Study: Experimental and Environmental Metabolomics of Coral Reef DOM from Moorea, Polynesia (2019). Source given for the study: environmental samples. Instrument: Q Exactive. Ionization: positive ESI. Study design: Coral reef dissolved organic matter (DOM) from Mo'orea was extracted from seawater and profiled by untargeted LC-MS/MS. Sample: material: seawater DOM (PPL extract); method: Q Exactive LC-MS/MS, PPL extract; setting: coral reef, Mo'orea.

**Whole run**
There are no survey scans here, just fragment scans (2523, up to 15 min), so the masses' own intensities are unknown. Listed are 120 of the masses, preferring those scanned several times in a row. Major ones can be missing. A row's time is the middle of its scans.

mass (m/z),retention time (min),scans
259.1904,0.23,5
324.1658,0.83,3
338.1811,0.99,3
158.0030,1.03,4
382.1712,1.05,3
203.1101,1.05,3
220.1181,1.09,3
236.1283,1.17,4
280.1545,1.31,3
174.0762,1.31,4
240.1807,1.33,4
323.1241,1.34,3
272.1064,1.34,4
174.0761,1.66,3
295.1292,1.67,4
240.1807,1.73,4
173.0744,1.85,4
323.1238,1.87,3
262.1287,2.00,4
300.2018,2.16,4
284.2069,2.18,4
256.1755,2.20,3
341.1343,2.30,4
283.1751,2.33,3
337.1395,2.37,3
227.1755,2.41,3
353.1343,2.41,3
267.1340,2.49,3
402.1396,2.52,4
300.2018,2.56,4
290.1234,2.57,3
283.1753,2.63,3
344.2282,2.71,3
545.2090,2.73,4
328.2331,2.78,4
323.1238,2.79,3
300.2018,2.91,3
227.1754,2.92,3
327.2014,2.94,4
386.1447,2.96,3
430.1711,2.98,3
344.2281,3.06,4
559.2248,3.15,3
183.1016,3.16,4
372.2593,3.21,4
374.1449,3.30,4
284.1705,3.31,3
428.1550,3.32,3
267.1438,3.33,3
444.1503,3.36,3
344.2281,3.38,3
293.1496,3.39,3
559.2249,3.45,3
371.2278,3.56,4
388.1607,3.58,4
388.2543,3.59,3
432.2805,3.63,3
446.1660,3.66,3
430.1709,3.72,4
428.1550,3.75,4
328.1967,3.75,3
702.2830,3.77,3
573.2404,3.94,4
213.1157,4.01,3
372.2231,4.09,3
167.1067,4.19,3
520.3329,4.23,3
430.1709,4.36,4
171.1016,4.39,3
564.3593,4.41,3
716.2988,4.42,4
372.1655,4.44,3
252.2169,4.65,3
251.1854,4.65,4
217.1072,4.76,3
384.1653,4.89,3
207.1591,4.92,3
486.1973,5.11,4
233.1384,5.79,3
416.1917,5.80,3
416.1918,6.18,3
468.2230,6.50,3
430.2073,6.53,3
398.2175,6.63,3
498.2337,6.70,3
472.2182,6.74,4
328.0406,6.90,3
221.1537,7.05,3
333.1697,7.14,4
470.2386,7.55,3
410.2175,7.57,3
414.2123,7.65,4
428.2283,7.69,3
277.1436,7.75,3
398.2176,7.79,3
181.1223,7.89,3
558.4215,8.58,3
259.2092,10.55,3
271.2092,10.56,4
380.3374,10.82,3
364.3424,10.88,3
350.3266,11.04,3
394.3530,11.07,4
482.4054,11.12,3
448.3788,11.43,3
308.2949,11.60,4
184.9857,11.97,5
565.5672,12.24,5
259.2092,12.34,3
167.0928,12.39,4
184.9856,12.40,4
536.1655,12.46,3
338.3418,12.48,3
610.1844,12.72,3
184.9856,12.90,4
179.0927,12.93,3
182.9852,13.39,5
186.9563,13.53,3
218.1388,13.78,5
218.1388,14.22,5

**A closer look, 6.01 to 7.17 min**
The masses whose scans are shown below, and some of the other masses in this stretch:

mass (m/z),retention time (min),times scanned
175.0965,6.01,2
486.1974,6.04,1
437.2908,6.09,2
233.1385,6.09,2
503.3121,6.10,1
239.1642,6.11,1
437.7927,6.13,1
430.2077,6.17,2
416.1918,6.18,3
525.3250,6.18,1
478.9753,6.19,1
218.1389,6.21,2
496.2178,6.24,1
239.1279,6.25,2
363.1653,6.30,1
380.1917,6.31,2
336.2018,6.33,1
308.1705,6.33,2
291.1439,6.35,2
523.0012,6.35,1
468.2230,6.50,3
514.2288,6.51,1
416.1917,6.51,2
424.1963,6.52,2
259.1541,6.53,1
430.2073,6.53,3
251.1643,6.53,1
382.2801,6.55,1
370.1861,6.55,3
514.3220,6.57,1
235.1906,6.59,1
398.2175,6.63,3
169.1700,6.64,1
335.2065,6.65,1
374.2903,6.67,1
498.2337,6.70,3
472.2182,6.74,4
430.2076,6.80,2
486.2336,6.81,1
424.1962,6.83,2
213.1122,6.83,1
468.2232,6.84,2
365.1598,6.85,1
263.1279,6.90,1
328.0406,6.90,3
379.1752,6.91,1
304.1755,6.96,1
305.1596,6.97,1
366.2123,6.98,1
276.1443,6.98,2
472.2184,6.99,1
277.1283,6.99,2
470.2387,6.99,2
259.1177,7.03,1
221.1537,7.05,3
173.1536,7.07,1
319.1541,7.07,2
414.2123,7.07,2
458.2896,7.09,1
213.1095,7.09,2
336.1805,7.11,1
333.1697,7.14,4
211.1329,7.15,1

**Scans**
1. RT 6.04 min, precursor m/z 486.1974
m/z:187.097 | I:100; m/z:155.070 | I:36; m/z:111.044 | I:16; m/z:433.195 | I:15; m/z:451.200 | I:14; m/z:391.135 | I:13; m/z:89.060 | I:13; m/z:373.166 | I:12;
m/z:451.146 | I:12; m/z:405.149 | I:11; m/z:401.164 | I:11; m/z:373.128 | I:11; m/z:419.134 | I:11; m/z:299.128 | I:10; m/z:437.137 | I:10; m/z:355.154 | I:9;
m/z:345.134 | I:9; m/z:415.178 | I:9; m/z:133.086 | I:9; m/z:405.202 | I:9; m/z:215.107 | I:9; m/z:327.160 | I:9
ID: Likely formula C22H28O11 ([M+NH4]+, ion C22H32NO11+). This scan alone may not settle the call.
Annotated peaks:
89.060: C4H9O2+
111.044: C6H7O2+
133.086: C6H13O3+
155.070: C8H11O3+
187.097: C9H15O4+
215.107: C14H15O2+
327.160: C20H23O4+
345.134: C19H21O6+
355.154: C21H23O5+
373.128: C20H21O7+
373.166: C21H25O6+
419.134: C21H23O9+
433.195: C19H31NO10+•

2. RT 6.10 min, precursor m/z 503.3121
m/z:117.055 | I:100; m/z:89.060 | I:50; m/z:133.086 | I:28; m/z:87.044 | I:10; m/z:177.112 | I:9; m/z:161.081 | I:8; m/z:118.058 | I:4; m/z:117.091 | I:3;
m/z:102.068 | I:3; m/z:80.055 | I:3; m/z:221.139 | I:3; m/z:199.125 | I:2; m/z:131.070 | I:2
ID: Fragments with one fitting formula: 161.081 C7H13O4+, 133.086 C6H13O3+, 117.055 C5H9O3+, 89.060 C4H9O2+, 87.044 C4H7O2+.

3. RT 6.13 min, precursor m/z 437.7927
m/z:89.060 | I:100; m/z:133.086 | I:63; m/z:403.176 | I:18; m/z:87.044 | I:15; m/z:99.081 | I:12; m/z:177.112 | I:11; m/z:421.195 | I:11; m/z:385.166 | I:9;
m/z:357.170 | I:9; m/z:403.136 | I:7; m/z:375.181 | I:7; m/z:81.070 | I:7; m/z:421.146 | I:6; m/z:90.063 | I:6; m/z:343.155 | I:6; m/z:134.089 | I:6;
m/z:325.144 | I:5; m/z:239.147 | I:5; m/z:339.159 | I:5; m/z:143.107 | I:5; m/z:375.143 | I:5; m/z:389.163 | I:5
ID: Fragments with one fitting formula: 133.086 C6H13O3+, 99.081 C6H11O+, 89.060 C4H9O2+, 87.044 C4H7O2+, 81.070 C6H9+.

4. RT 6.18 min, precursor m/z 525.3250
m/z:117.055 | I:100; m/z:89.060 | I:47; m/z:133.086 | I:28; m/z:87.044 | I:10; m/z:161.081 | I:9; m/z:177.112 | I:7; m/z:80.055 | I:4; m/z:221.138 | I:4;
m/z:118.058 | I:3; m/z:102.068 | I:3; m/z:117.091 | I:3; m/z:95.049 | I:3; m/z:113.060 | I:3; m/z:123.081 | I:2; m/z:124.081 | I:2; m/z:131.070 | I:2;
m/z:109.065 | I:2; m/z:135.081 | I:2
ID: Candidate ion formulas, none certain: C29H49O6S+, score 0.79. Under C29H49O6S+: fragment formulas: 161.081 C7H13O4+, 117.055 C5H9O3+, 87.044 C4H7O2+.

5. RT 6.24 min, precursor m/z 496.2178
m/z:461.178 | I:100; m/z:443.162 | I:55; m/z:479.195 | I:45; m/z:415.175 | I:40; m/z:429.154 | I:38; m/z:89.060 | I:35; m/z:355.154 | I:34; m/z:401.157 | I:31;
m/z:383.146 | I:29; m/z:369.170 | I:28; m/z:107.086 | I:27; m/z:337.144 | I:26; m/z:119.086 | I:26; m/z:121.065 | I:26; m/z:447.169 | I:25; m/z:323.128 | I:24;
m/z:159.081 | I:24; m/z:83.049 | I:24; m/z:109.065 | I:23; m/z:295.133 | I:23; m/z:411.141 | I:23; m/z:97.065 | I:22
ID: Ion formula C24H34NO10+; adduct and structure open.
Annotated peaks:
83.049: C5H7O+
89.060: C4H9O2+
97.065: C6H9O+
107.086: C8H11+
109.065: C7H9O+
119.086: C9H11+
121.065: C8H9O+
159.081: C11H11O+
337.144: C21H21O4+
355.154: C21H23O5+
369.170: C22H25O5+
415.175: C23H27O7+
429.154: C23H25O8+

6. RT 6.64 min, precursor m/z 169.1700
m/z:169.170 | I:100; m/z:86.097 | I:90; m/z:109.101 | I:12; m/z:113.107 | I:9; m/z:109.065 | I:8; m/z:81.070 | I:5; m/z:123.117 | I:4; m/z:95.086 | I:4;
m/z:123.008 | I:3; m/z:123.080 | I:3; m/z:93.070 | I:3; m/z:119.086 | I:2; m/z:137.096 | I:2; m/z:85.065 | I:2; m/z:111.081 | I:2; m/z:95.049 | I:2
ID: Likely formula C10H20N2 ([M+H]+, ion C10H21N2+).
Annotated peaks:
81.070: C6H9+
86.097: C5H12N+
95.086: C7H11+
109.101: C8H13+
113.107: C6H13N2+
123.117: C9H15+
169.170: C10H21N2+ precursor

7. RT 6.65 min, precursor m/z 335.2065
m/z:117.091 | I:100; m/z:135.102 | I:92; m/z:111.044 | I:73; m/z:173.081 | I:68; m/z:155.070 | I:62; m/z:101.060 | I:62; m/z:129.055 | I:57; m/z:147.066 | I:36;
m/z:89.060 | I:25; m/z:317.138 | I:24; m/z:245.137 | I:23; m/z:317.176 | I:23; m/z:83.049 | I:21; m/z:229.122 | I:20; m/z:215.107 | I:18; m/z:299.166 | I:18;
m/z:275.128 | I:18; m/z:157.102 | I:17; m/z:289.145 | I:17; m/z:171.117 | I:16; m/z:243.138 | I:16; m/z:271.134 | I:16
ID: Likely formula C16H30O7 ([M+H]+, ion C16H31O7+).
Annotated peaks:
83.049: C5H7O+
89.060: C4H9O2+
101.060: C5H9O2+
111.044: C6H7O2+
117.091: C6H13O2+
129.055: C6H9O3+
135.102: C6H15O3+
147.066: C6H11O4+
155.070: C8H11O3+
157.102: C12H13+
171.117: C13H15+
173.081: C8H13O4+

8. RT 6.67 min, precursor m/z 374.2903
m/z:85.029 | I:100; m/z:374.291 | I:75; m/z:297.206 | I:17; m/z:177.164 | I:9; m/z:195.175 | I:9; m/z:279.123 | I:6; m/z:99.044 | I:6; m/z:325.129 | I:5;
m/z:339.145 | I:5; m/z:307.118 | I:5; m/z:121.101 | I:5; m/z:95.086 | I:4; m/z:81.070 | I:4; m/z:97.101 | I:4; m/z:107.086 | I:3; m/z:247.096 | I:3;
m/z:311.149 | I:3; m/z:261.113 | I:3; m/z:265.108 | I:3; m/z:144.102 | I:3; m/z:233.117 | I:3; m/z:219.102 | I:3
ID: CAR 13:0;O, C20H39NO5, [M+H]+; acylcarnitine by its class-specific fragments. Only the carbons, unsaturation and extra oxygens of the chain are known.
Annotated peaks:
85.029: C4H5O2+
99.044: C5H7O2+
121.101: C9H13+
177.164: C13H21+
195.175: C13H23O+
297.206: C17H29O4+
374.291: C20H40NO5+ precursor

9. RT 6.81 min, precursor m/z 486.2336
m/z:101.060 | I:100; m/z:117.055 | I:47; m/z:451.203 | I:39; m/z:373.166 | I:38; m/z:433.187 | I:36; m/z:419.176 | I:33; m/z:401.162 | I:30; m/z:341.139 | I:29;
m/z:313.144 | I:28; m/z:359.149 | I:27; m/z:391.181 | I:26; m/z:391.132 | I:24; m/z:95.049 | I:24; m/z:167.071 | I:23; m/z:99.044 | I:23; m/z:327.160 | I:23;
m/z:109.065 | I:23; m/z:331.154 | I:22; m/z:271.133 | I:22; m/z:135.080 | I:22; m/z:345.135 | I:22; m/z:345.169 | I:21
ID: Ion formula C23H36NO10+; adduct and structure open.
Annotated peaks:
95.049: C6H7O+
99.044: C5H7O2+
101.060: C5H9O2+
109.065: C7H9O+
117.055: C5H9O3+
135.080: C9H11O+
167.071: C9H11O3+
327.160: C20H23O4+
341.139: C20H21O5+
359.149: C20H23O6+
433.187: C23H29O8+

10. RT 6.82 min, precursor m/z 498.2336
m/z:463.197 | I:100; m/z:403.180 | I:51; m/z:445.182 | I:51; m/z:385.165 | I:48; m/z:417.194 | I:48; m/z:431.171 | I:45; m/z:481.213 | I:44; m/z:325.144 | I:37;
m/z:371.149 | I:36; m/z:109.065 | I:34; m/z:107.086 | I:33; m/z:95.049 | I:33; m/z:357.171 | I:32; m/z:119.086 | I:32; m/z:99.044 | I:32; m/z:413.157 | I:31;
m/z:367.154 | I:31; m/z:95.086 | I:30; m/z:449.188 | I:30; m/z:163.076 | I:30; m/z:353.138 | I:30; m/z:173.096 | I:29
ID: Ion formula C24H36NO10+; adduct and structure open.
Annotated peaks:
95.049: C6H7O+
95.086: C7H11+
99.044: C5H7O2+
107.086: C8H11+
109.065: C7H9O+
119.086: C9H11+
163.076: C10H11O2+
173.096: C12H13O+
353.138: C21H21O5+
357.171: C21H25O5+
367.154: C22H23O5+
371.149: C21H23O6+
385.165: C22H25O6+
431.171: C23H27O8+
463.197: C24H31O9+

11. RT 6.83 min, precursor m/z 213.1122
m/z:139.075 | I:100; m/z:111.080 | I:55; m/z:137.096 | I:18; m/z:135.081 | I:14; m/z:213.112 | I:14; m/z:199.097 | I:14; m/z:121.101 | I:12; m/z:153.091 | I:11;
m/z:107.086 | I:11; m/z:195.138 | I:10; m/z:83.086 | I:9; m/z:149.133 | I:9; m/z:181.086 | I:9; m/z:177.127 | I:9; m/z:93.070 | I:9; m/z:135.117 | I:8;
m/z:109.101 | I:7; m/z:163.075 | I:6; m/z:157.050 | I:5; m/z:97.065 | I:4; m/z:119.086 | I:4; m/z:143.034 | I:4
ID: Ion formula C11H17O4+; adduct and structure open.
Annotated peaks:
83.086: C6H11+
93.070: C7H9+
97.065: C6H9O+
107.086: C8H11+
109.101: C8H13+
111.080: C7H11O+
119.086: C9H11+
121.101: C9H13+
135.081: C9H11O+
135.117: C10H15+
137.096: C9H13O+
139.075: C8H11O2+
153.091: C9H13O2+
157.050: C7H9O4+
163.075: C10H11O2+
181.086: C10H13O3+
199.097: C10H15O4+
213.112: C11H17O4+ precursor

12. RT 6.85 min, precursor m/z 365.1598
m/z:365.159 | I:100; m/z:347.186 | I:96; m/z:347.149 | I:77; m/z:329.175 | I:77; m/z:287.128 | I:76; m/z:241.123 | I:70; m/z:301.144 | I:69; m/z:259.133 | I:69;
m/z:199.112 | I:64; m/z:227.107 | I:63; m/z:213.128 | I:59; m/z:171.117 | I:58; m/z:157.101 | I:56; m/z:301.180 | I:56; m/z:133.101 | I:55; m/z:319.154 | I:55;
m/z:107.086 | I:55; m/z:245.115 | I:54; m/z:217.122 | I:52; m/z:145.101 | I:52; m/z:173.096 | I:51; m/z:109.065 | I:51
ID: Ion formula C19H25O7+; adduct and structure open.
Annotated peaks:
107.086: C8H11+
109.065: C7H9O+
133.101: C10H13+
145.101: C11H13+
157.101: C12H13+
171.117: C13H15+
173.096: C12H13O+
199.112: C14H15O+
213.128: C15H17O+
217.122: C14H17O2+
227.107: C15H15O2+
241.123: C16H17O2+
259.133: C16H19O3+
287.128: C17H19O4+
301.144: C18H21O4+
319.154: C18H23O5+
347.149: C19H23O6+
365.159: C19H25O7+ precursor

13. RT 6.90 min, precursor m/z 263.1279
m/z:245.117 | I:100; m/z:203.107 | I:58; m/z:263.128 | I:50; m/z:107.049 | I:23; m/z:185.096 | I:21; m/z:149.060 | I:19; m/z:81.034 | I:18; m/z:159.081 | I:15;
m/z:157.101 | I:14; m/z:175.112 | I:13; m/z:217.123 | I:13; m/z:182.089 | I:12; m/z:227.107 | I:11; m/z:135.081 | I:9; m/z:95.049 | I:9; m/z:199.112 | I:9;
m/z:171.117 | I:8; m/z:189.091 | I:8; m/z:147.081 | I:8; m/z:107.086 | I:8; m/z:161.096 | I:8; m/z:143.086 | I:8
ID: Ion formula C15H19O4+; adduct and structure open.
Annotated peaks:
81.034: C5H5O+
95.049: C6H7O+
107.049: C7H7O+
107.086: C8H11+
135.081: C9H11O+
143.086: C11H11+
147.081: C10H11O+
149.060: C9H9O2+
157.101: C12H13+
159.081: C11H11O+
161.096: C11H13O+
171.117: C13H15+
175.112: C12H15O+
185.096: C13H13O+
189.091: C12H13O2+
199.112: C14H15O+
203.107: C13H15O2+
217.123: C14H17O2+
227.107: C15H15O2+
245.117: C15H17O3+
263.128: C15H19O4+ precursor

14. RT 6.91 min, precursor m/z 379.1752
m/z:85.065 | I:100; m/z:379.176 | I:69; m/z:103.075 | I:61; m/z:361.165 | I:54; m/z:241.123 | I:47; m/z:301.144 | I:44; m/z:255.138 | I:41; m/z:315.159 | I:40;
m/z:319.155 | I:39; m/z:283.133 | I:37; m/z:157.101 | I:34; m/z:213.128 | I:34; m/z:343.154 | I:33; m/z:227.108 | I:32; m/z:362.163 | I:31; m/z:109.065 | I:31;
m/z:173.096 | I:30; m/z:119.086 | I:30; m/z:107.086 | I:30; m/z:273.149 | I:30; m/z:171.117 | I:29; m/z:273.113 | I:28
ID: Ion formula C20H27O7+; adduct and structure open.
Annotated peaks:
85.065: C5H9O+
103.075: C5H11O2+
107.086: C8H11+
109.065: C7H9O+
119.086: C9H11+
157.101: C12H13+
171.117: C13H15+
173.096: C12H13O+
213.128: C15H17O+
227.108: C15H15O2+
241.123: C16H17O2+
255.138: C17H19O2+
273.113: C16H17O4+
273.149: C17H21O3+
283.133: C18H19O3+
301.144: C18H21O4+
315.159: C19H23O4+
319.155: C18H23O5+
343.154: C20H23O5+
361.165: C20H25O6+
379.176: C20H27O7+ precursor

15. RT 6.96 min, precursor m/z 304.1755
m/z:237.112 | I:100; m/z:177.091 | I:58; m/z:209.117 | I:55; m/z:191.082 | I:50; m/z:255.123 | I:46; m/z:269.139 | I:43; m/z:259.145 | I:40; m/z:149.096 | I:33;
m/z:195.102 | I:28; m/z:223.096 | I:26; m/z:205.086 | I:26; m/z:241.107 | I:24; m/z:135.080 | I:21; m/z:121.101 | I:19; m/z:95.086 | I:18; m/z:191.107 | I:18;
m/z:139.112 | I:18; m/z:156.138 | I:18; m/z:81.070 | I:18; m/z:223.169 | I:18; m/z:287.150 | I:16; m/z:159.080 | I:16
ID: Likely formula C14H22O6 ([M+NH4]+, ion C14H26NO6+).
Annotated peaks:
81.070: C6H9+
95.086: C7H11+
121.101: C9H13+
135.080: C9H11O+
139.112: C9H15O+
149.096: C10H13O+
156.138: C9H18NO+
159.080: C11H11O+
177.091: C11H13O2+
191.107: C12H15O2+
195.102: C11H15O3+
205.086: C12H13O3+
209.117: C12H17O3+
223.096: C12H15O4+
237.112: C13H17O4+
241.107: C12H17O5+
255.123: C13H19O5+
269.139: C14H21O5+
287.150: C14H23O6+

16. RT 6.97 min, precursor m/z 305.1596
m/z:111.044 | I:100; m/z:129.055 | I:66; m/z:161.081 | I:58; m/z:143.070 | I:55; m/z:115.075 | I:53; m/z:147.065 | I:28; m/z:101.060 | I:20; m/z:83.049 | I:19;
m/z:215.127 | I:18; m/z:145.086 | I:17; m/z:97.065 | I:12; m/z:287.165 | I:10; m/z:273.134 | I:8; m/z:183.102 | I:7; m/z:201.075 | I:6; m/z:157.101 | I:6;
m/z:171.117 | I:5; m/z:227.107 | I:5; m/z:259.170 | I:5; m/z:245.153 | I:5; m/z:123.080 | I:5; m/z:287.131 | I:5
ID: Likely formula C14H24O7 ([M+H]+, ion C14H25O7+).
Annotated peaks:
83.049: C5H7O+
97.065: C6H9O+
101.060: C5H9O2+
111.044: C6H7O2+
115.075: C6H11O2+
123.080: C8H11O+
129.055: C6H9O3+
143.070: C7H11O3+
145.086: C7H13O3+
147.065: C6H11O4+
157.101: C12H13+
161.081: C7H13O4+
171.117: C13H15+
183.102: C10H15O3+
201.075: C9H13O5+
215.127: C11H19O4+
273.134: C13H21O6+

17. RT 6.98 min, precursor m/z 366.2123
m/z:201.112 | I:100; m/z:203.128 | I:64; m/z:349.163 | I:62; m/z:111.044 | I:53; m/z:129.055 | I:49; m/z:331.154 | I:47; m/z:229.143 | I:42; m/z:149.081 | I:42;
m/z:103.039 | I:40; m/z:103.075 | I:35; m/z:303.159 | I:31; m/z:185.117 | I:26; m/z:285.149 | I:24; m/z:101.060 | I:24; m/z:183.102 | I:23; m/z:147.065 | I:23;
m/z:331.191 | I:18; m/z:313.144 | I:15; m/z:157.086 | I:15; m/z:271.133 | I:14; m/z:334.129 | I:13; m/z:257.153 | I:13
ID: Likely formula C16H28O8 ([M+NH4]+, ion C16H32NO8+).
Annotated peaks:
101.060: C5H9O2+
103.039: C4H7O3+
103.075: C5H11O2+
111.044: C6H7O2+
129.055: C6H9O3+
147.065: C6H11O4+
149.081: C6H13O4+
157.086: C8H13O3+
183.102: C10H15O3+
185.117: C10H17O3+
201.112: C10H17O4+
203.128: C10H19O4+
229.143: C12H21O4+

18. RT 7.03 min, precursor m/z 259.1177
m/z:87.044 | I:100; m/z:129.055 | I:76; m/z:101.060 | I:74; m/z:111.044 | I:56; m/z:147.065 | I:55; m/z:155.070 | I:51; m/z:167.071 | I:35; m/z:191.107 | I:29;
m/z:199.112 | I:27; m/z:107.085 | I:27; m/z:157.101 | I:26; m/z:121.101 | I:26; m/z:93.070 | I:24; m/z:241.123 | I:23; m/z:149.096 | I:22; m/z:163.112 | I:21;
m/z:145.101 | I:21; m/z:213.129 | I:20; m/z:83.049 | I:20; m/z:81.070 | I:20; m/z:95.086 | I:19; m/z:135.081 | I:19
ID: Ion formula C12H19O6+; adduct and structure open.
Annotated peaks:
81.070: C6H9+
83.049: C5H7O+
87.044: C4H7O2+
93.070: C7H9+
95.086: C7H11+
101.060: C5H9O2+
107.085: C8H11+
111.044: C6H7O2+
121.101: C9H13+
129.055: C6H9O3+
135.081: C9H11O+
145.101: C11H13+
147.065: C6H11O4+
149.096: C10H13O+
155.070: C8H11O3+
163.112: C11H15O+
167.071: C9H11O3+

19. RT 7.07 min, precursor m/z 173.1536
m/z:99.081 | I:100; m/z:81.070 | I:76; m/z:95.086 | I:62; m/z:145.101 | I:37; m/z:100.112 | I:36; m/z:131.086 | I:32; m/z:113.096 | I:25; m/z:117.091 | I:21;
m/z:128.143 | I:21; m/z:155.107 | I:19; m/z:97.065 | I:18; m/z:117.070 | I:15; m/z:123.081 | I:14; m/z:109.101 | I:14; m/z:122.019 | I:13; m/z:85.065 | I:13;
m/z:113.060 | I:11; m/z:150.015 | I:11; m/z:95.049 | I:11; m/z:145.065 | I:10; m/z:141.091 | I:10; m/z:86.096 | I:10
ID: Likely formula C10H20O2 ([M+H]+, ion C10H21O2+).
Annotated peaks:
81.070: C6H9+
85.065: C5H9O+
95.086: C7H11+
99.081: C6H11O+
109.101: C8H13+
113.096: C7H13O+
117.091: C6H13O2+

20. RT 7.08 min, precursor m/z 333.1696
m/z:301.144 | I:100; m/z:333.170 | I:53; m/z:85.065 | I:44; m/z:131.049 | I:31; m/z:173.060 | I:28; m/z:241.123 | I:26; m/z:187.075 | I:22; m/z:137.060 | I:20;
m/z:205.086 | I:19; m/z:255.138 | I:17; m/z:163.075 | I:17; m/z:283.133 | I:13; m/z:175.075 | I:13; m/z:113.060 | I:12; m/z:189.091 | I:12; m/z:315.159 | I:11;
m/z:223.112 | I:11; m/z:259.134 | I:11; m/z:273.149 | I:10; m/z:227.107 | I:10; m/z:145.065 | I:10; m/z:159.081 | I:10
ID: Ion formula C19H25O5+; adduct and structure open.
Annotated peaks:
85.065: C5H9O+
113.060: C6H9O2+
131.049: C9H7O+
137.060: C8H9O2+
145.065: C10H9O+
159.081: C11H11O+
163.075: C10H11O2+
173.060: C11H9O2+
175.075: C11H11O2+
187.075: C12H11O2+
189.091: C12H13O2+
205.086: C12H13O3+
223.112: C16H15O+
227.107: C15H15O2+
241.123: C16H17O2+
255.138: C17H19O2+
259.134: C16H19O3+
273.149: C17H21O3+
283.133: C18H19O3+
301.144: C18H21O4+
315.159: C19H23O4+
333.170: C19H25O5+ precursor

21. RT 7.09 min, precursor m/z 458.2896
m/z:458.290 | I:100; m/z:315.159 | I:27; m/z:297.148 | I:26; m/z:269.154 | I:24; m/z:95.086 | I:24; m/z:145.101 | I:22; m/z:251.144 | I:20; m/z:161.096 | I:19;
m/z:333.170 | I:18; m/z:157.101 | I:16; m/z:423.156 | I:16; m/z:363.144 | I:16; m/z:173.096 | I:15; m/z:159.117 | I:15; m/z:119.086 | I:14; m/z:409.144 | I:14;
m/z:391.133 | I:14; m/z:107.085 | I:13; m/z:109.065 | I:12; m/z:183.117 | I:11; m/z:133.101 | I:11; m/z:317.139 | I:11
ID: Ion formula C27H40NO5+; adduct and structure open. This scan alone may not settle the call.
Annotated peaks:
95.086: C7H11+
107.085: C8H11+
109.065: C7H9O+
119.086: C9H11+
133.101: C10H13+
145.101: C11H13+
157.101: C12H13+
159.117: C12H15+
161.096: C11H13O+
173.096: C12H13O+
183.117: C14H15+
251.144: C18H19O+
269.154: C18H21O2+
297.148: C19H21O3+
315.159: C19H23O4+
317.139: C18H21O5+
333.170: C19H25O5+
458.290: C27H40NO5+ precursor

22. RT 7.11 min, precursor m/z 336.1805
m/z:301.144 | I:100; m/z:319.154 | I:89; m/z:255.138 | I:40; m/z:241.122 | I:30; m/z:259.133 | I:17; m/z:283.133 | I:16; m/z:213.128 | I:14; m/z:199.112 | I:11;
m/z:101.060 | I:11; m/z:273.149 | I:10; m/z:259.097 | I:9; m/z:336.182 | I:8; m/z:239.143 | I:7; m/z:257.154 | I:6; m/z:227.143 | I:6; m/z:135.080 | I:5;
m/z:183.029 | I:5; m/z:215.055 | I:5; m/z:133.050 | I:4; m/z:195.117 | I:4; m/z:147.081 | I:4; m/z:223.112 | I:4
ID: Ion formula C18H26NO5+; adduct and structure open.
Annotated peaks:
101.060: C5H9O2+
133.050: C5H9O4+
135.080: C9H11O+
183.029: C8H7O5+
195.117: C15H15+
199.112: C14H15O+
213.128: C15H17O+
227.143: C16H19O+
239.143: C17H19O+
241.122: C16H17O2+
255.138: C17H19O2+
257.154: C17H21O2+
259.097: C15H15O4+
259.133: C16H19O3+
273.149: C17H21O3+
283.133: C18H19O3+
301.144: C18H21O4+
319.154: C18H23O5+
336.182: C18H26NO5+ precursor

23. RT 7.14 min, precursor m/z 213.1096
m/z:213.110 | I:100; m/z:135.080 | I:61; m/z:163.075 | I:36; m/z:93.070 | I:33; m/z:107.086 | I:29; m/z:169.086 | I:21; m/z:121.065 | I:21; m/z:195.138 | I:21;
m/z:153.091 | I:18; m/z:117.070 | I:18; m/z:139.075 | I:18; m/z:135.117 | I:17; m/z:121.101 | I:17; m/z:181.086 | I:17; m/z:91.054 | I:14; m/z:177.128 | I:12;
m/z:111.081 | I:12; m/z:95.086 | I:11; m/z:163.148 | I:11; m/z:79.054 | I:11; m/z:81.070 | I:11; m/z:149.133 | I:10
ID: Best ion formula, uncertain: C9H18NaO4+.
Annotated peaks:
79.054: C6H7+
81.070: C6H9+
91.054: C7H7+
93.070: C7H9+
95.086: C7H11+
107.086: C8H11+
111.081: C7H11O+
117.070: C9H9+
121.065: C8H9O+
121.101: C9H13+
135.080: C9H11O+
139.075: C8H11O2+
153.091: C9H13O2+
213.110: C9H18NaO4+ precursor

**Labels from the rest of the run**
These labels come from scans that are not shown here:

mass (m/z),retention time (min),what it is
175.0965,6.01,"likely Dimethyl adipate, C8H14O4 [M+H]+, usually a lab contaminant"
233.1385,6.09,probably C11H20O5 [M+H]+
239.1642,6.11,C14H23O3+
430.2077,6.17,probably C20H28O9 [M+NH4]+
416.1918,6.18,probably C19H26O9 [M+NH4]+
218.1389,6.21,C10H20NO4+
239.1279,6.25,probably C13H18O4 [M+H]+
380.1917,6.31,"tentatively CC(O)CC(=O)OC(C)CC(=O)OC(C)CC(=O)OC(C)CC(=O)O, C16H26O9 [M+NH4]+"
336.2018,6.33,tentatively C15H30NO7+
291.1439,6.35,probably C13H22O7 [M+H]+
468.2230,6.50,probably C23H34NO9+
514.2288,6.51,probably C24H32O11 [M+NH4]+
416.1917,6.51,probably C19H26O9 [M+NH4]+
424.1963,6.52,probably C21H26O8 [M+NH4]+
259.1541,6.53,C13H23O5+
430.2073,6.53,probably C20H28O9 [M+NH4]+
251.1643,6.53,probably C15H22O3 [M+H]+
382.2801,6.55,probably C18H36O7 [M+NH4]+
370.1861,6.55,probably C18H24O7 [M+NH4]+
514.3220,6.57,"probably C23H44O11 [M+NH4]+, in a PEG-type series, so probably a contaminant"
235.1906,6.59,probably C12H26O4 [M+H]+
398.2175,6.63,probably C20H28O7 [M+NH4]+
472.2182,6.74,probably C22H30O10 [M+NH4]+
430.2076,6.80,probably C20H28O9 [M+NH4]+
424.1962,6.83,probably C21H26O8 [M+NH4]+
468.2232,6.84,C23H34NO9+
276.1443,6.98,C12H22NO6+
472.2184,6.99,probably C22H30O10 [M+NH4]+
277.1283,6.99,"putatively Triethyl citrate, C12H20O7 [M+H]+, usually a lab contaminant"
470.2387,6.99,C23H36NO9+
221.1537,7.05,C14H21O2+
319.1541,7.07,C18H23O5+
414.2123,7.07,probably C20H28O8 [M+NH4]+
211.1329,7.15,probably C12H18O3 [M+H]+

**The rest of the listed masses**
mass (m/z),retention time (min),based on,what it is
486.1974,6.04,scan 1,probably C22H28O11 [M+NH4]+
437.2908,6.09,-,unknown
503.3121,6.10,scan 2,unknown
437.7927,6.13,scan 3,unknown
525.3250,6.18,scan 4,unknown
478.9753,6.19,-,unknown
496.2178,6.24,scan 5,C24H34NO10+
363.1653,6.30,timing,probably [M+H]+ of the molecule that gives 380.1917 (C16H26O9)
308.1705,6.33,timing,probably [M+NH4]+ of the molecule that gives 291.1439 (C13H22O7)
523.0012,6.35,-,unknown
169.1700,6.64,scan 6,probably C10H20N2 [M+H]+
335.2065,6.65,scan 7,probably C16H30O7 [M+H]+
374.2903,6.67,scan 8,"CAR 13:0;O, C20H39NO5 [M+H]+"
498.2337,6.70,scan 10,C24H36NO10+
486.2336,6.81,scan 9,C23H36NO10+
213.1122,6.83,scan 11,C11H17O4+
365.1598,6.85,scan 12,C19H25O7+
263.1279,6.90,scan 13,C15H19O4+
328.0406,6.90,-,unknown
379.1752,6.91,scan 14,C20H27O7+
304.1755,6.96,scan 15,probably C14H22O6 [M+NH4]+
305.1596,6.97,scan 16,probably C14H24O7 [M+H]+
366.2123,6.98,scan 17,probably C16H28O8 [M+NH4]+
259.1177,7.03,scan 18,C12H19O6+
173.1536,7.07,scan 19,probably C10H20O2 [M+H]+
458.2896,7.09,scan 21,probably C27H40NO5+
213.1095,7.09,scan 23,tentatively C9H18NaO4+
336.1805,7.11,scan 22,C18H26NO5+
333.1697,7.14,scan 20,C19H25O5+

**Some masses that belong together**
- At 6.31 min, 2 masses probably come from one molecule, tentatively CC(O)CC(=O)OC(C)CC(=O)OC(C)CC(=O)OC(C)CC(=O)O (C16H26O9): 380.1917 [M+NH4]+ and 363.1653 [M+H]+.
- At 6.35 min, 2 masses probably come from one molecule, C13H22O7: 291.1439 [M+H]+ and 308.1705 [M+NH4]+.